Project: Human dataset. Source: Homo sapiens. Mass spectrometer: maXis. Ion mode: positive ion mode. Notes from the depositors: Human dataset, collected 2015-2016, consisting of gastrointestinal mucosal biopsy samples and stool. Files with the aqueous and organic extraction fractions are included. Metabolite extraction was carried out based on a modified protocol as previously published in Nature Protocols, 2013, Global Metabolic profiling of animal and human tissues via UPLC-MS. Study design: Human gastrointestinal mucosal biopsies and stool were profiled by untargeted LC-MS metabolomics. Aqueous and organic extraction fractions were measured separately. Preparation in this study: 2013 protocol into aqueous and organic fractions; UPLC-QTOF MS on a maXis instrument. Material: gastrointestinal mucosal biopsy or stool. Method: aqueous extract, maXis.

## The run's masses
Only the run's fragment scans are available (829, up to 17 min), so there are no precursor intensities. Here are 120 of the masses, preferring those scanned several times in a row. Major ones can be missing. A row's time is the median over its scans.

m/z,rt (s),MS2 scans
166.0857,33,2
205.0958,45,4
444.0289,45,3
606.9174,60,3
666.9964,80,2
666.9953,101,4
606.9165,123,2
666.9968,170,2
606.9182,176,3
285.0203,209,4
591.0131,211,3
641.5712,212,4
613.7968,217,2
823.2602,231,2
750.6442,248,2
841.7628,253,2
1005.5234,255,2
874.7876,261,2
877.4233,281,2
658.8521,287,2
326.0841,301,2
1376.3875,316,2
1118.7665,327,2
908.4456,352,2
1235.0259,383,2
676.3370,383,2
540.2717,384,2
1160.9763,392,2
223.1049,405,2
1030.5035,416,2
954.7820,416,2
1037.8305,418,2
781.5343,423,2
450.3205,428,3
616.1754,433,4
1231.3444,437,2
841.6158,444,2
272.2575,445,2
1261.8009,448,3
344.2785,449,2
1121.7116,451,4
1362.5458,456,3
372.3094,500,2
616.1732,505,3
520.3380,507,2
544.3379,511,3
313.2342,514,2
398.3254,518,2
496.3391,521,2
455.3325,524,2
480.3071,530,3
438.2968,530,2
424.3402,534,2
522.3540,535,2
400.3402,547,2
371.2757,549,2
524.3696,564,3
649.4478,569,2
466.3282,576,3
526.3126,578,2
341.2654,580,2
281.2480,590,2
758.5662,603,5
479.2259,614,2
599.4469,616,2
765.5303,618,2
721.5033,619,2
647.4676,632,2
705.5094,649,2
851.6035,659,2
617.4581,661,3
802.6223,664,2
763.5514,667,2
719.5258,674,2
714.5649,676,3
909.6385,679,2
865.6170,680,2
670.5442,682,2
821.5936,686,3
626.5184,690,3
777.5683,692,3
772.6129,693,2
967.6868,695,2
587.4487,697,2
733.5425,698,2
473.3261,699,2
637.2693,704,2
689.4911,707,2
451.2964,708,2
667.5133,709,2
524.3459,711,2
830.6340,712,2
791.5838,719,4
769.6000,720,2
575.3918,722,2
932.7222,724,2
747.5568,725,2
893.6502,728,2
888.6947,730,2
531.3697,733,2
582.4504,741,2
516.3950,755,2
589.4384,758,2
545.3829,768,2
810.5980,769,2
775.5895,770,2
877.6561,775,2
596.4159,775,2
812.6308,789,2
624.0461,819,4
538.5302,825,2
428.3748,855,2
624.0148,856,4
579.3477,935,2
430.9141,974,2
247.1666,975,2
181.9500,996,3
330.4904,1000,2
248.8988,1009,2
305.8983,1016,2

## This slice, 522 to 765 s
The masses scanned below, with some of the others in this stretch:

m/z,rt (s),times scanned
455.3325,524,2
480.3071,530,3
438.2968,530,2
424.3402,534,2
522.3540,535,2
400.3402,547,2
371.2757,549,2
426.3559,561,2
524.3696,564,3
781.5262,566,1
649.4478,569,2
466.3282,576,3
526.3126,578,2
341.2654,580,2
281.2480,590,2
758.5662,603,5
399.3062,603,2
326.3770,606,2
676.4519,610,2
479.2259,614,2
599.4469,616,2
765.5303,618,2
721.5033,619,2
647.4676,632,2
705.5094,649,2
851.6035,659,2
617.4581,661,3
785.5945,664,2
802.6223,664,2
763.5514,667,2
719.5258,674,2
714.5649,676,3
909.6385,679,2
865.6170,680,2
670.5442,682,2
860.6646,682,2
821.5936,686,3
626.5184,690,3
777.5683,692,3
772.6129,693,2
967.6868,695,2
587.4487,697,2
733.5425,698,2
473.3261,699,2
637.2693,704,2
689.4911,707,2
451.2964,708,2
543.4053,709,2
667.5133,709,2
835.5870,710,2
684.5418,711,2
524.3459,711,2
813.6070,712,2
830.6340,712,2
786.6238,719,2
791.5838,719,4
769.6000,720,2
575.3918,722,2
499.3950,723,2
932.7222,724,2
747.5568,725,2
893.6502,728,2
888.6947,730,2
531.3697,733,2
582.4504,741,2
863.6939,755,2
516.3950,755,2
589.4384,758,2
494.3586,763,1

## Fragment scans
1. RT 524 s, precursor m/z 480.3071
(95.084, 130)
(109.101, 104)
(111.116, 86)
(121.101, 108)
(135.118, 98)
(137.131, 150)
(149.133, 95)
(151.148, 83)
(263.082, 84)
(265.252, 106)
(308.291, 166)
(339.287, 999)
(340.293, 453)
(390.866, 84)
lysophosphatidylethanolamine; LPE 18:1; C23H46NO7P; [M+H]+.
Fragment ions: 95.084 C7H11+; 109.101 C8H13+; 111.116 C8H15+; 121.101 C9H13+; 135.118 C10H15+; 149.133 C11H17+; 151.148 C11H19+; 263.082 C14H16O3P+; 265.252 C18H33O+; 339.287 C21H39O3+

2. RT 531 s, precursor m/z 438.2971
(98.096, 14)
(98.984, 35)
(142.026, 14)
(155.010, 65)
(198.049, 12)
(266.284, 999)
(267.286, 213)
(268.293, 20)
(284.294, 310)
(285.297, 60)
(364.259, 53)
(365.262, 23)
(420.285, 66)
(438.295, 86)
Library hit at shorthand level: LPE O-16:1 | C21H44NO6P | [M+H]+. The chain is known only by its carbons and double bonds. (ether lysophosphatidylethanolamine).
Fragment ions: 98.096 C6H12N+; 98.984 H4O4P+; 142.026 C2H9NO4P+; 155.010 C3H8O5P+; 266.284 C18H36N+; 284.294 C18H38NO+; 364.259 C18H39NO4P+; 420.285 C21H43NO5P+; 438.295 precursor

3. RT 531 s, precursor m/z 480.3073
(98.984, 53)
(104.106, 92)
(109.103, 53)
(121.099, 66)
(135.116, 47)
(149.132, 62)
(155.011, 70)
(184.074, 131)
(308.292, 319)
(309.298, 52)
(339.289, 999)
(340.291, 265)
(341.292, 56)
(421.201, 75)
Composition C23H47NO7P+; not identified further. Confidence 1.00. Likely class: Glycerophospholipids.
Fragment ions: 98.984 H4O4P+; 104.106 C5H14NO+; 135.116 C10H15+; 149.132 C11H17+; 308.292 C20H38NO+; 339.289 C21H39O3+

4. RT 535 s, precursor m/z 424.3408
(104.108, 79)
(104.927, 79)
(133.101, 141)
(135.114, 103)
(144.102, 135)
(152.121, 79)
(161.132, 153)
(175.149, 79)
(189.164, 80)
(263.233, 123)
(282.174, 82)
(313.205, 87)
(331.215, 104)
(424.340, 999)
Best ion formula, uncertain: C25H46NO4+.

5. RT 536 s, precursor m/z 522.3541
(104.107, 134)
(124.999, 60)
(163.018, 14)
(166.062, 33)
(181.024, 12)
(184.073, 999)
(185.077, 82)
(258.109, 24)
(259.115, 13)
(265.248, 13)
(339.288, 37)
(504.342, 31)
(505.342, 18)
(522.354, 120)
lysophosphatidylcholine; LPC 18:1; C26H52NO7P; [M+H]+.
Fragment ions: 104.107 C5H14NO+; 124.999 C2H6O4P+; 184.073 C5H15NO4P+; 522.354 precursor

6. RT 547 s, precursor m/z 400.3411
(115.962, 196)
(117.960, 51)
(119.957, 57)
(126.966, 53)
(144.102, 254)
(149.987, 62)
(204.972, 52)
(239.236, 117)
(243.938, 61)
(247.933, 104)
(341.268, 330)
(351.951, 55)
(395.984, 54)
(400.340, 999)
Composition C23H46NO4+; not identified further.

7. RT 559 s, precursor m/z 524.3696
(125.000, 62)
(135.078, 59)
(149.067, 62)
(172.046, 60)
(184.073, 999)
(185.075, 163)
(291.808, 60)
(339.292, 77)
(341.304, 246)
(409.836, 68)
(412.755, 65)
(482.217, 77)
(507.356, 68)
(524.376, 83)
Composition C26H55NO7P+; not identified further. Confidence 0.99. Likely class: Glycerophospholipids.
Fragment ions: 125.000 C2H6O4P+; 184.073 C5H15NO4P+; 341.304 C21H41O3+

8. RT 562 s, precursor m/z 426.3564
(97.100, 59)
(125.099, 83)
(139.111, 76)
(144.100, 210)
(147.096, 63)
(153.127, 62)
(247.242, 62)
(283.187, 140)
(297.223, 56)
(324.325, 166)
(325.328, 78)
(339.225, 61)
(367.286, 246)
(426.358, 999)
Best ion formula, uncertain: C25H48NO4+.

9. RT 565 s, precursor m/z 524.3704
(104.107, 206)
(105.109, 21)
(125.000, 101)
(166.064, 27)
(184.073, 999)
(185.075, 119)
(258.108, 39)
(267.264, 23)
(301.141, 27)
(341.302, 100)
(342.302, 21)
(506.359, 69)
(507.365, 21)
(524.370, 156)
LPC 18:0, C26H54NO7P, [M+H]+; lysophosphatidylcholine by its class-specific fragments. Branching and the place of the chain on the backbone are not determined.
Fragment ions: 104.107 C5H14NO+; 125.000 C2H6O4P+; 184.073 C5H15NO4P+; 341.302 C21H41O3+; 506.359 C26H53NO6P+; 524.370 precursor

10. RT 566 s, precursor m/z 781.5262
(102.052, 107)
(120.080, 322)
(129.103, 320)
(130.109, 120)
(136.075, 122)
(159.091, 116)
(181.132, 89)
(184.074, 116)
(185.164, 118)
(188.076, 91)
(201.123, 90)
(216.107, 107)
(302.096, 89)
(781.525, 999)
No annotation.

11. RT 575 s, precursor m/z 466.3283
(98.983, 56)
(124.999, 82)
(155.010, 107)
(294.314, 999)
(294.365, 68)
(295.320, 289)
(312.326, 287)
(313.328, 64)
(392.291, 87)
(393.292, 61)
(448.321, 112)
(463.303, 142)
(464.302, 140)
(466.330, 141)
C23H49NO6P+; most likely C23H48NO6P as [M+H]+. No structure assigned. Confidence 0.91. Likely class: Glycerophospholipids.
Chance of each structure for C23H48NO6P [M+H]+: CCCCCCCCC=CCCCCCCCCNCCOP(=O)(O)OCC(O)CO (in silico) 0.09; other 0.91
Fragment ions: 98.983 H4O4P+; 124.999 C2H6O4P+; 155.010 C3H8O5P+; 294.314 C20H40N+; 312.326 C20H42NO+; 392.291 C20H43NO4P+; 448.321 C23H47NO5P+; 466.330 precursor

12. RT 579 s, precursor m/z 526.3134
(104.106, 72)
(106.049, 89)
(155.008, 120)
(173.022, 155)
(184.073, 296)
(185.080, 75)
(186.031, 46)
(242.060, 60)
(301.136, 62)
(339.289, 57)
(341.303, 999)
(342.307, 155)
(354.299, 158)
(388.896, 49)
Probably LPS 18:0, C24H48NO9P, as [M+H]+. Confidence 0.78.
Fragment ions: 104.106 C5H14NO+; 106.049 C3H8NO3+; 184.073 C5H15NO4P+; 185.080 C9H13O4+; 186.031 C7H9NO3P+; 339.289 C21H39O3+; 341.303 C21H41O3+; 354.299 C21H40NO3+

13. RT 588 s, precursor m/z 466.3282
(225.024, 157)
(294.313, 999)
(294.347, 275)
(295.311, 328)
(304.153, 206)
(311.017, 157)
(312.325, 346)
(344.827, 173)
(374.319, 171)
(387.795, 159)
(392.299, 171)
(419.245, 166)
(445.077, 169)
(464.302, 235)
A weak lead: LPE O-18:1, C23H48NO6P, [M+H]+. Some main peaks are unassigned, so the spectrum may be mixed.

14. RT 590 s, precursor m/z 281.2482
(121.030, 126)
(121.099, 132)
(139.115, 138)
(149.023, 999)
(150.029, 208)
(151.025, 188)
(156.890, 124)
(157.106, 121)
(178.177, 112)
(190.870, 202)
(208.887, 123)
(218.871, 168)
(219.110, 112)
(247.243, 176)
Best ion formula, uncertain: C18H33O2+. This scan alone may not settle the call. Some main peaks are unassigned, so the spectrum may be mixed.

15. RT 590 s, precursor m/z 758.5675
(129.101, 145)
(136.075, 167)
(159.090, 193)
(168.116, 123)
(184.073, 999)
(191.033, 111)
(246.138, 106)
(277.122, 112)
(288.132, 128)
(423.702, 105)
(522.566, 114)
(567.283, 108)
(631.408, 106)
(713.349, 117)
[M+H]+ of PC 34:2, C42H80NO8P (rule-based lipid annotation).
Fragment ions: 136.075 C8H10NO+; 184.073 C5H15NO4P+; 191.033 C10H7O4+; 277.122 C19H17O2+

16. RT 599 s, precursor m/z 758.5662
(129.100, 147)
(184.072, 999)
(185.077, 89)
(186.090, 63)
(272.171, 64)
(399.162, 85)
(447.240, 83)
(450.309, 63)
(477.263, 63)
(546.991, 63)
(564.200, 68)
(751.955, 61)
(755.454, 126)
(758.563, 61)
phosphatidylcholine; PC 34:2; C42H80NO8P; [M+H]+. Only the total of carbons and double bonds is known.
Fragment ions: 184.072 C5H15NO4P+; 186.090 C12H12NO+; 477.263 C23H42O8P+; 758.563 precursor

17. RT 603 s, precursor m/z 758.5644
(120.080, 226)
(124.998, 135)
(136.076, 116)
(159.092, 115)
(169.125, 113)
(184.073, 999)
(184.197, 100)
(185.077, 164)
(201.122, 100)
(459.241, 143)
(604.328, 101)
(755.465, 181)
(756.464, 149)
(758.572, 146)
[M+H]+ of PC 34:2, C42H80NO8P (rule-based lipid annotation).
Fragment ions: 136.076 C8H10NO+; 184.073 C5H15NO4P+; 758.572 precursor

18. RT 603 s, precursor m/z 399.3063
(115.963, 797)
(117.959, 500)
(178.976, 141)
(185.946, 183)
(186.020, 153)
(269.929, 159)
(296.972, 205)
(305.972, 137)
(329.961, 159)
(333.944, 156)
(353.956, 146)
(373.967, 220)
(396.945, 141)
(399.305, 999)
Best ion formula, uncertain: C21H44NaO5+. Another ion of the same compound would help confirm this. Some main peaks are unassigned, so the spectrum may be mixed.

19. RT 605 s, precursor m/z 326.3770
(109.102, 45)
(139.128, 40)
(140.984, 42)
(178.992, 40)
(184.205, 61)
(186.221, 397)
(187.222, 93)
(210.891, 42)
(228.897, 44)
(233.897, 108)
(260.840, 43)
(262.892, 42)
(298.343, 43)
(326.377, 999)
[M]+ of C22H48N; a weak lead is Didecyl-dimethylammonium, CCCCCCCCCC[N+](C)(C)CCCCCCCCCC or something close to it.

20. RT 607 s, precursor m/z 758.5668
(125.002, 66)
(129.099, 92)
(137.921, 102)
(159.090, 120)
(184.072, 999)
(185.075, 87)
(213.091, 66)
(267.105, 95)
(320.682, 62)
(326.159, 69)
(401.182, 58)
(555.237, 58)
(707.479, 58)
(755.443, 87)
[M+H]+ of PC 34:2, C42H80NO8P (rule-based lipid annotation). Sum composition; the individual chains are not resolved.
Fragment ions: 184.072 C5H15NO4P+; 213.091 C14H13O2+

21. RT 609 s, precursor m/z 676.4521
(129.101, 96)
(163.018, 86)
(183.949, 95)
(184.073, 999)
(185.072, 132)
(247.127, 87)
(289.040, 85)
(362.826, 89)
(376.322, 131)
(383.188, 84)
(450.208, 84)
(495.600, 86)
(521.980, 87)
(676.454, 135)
Best ion formula, uncertain: C35H67NO9P+.
Fragment ions: 184.073 C5H15NO4P+; 376.322 C24H42NO2+; 676.454 precursor

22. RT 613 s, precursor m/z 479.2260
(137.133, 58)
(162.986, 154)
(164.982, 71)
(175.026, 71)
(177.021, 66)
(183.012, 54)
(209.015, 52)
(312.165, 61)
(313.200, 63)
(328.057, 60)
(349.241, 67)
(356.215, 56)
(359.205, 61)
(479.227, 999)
By mass alone: 137.133 C10H17+.

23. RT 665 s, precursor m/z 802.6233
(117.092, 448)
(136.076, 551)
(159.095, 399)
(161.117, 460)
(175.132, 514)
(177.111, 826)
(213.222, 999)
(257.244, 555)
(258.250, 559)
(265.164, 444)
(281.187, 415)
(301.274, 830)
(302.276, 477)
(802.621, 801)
By mass alone: 117.092 C6H13O2+.

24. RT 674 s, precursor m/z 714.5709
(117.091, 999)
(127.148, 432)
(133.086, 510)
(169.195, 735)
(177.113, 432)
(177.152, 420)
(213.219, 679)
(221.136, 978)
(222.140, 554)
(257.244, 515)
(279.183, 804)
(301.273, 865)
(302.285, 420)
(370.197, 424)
By mass alone: 169.195 C12H25+, 127.148 C9H19+.

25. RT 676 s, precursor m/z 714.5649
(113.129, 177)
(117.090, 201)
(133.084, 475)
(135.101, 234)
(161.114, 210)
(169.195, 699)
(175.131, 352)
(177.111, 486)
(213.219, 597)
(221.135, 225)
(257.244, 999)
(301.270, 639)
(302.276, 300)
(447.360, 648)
By mass alone: 169.195 C12H25+, 135.101 C6H15O3+.

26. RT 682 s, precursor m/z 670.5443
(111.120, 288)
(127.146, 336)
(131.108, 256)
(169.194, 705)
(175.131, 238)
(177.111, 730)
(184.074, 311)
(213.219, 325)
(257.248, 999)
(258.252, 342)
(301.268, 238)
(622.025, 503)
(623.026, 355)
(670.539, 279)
By mass alone: 169.194 C12H25+.

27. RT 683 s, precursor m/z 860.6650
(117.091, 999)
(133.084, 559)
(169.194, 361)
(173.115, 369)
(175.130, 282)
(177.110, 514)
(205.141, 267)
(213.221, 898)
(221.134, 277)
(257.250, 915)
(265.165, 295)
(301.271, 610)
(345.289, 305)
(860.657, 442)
By mass alone: 169.194 C12H25+.

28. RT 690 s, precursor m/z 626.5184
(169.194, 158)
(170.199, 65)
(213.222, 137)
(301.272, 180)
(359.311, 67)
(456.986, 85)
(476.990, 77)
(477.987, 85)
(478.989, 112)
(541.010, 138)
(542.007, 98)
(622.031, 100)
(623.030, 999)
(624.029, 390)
By mass alone: 169.194 C12H25+.

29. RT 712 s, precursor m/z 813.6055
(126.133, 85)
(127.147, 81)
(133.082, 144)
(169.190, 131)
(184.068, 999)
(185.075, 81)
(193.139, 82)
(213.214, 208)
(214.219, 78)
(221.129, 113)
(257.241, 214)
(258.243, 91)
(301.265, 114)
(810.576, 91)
Best ion formula, uncertain: C45H86N2O8P+. This scan alone may not settle the call.

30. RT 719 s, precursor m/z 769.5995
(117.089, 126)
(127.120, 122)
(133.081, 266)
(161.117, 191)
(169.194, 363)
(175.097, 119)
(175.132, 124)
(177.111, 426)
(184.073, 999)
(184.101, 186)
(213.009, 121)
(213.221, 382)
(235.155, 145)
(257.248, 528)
By mass alone: 169.194 C12H25+.

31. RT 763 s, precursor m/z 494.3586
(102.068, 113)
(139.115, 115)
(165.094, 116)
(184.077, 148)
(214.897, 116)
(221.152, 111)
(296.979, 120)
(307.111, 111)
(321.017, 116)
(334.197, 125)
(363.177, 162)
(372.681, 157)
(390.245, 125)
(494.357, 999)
Best ion formula, uncertain: C25H53NO6P+. The call may need more than this one scan.

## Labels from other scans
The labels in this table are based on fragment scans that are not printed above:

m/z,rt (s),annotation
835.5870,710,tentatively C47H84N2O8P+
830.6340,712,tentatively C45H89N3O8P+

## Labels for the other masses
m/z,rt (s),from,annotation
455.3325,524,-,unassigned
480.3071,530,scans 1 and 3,"LPE 18:1, C23H46NO7P [M+H]+"
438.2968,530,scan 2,"putatively LPE O-16:1, C21H44NO6P [M+H]+"
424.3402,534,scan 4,tentatively C25H46NO4+
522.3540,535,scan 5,"LPC 18:1, C26H52NO7P [M+H]+"
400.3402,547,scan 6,probably C23H46NO4+
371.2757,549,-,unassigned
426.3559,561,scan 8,tentatively C25H48NO4+
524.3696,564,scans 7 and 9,"LPC 18:0, C26H54NO7P [M+H]+"
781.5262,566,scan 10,unassigned
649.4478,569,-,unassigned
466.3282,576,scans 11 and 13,"tentatively LPE O-18:1, C23H48NO6P [M+H]+ (the spectrum may be mixed)"
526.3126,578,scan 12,"likely LPS 18:0, C24H48NO9P [M+H]+"
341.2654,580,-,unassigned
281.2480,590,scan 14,tentatively C18H33O2+ (the spectrum may be mixed)
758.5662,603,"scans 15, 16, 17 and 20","PC 34:2, C42H80NO8P [M+H]+"
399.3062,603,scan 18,tentatively C21H44NaO5+ (the spectrum may be mixed)
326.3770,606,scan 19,"tentatively Didecyl-dimethylammonium or an isomer, C22H48N [M]+, usually a lab contaminant"
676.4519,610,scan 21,tentatively C35H67NO9P+
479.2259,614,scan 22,unassigned
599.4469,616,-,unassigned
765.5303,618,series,"likely a PEG-type polymer or detergent, one of a series with steps of C2H4O"
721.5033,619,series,"likely a PEG-type polymer or detergent, one of a series with steps of C2H4O"
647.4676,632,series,"likely a PEG-type polymer or detergent, one of a series with steps of C2H4O"
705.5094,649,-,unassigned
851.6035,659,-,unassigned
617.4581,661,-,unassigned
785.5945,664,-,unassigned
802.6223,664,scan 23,unassigned
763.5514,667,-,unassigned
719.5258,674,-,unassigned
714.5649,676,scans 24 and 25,unassigned
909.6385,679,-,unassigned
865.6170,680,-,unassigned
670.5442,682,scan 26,unassigned
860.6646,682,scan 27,unassigned
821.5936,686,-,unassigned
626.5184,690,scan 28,unassigned
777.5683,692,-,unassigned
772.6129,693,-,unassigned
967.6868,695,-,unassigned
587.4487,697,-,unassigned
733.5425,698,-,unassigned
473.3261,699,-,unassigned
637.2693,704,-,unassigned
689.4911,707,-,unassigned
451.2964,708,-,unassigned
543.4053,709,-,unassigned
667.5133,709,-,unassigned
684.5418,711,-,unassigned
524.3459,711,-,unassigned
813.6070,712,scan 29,tentatively C45H86N2O8P+
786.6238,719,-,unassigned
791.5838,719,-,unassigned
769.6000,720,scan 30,unassigned
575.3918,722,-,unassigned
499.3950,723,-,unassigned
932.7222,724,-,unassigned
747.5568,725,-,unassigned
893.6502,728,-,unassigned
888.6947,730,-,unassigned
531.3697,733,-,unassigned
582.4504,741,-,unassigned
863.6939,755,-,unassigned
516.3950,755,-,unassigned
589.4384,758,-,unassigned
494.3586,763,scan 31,tentatively C25H53NO6P+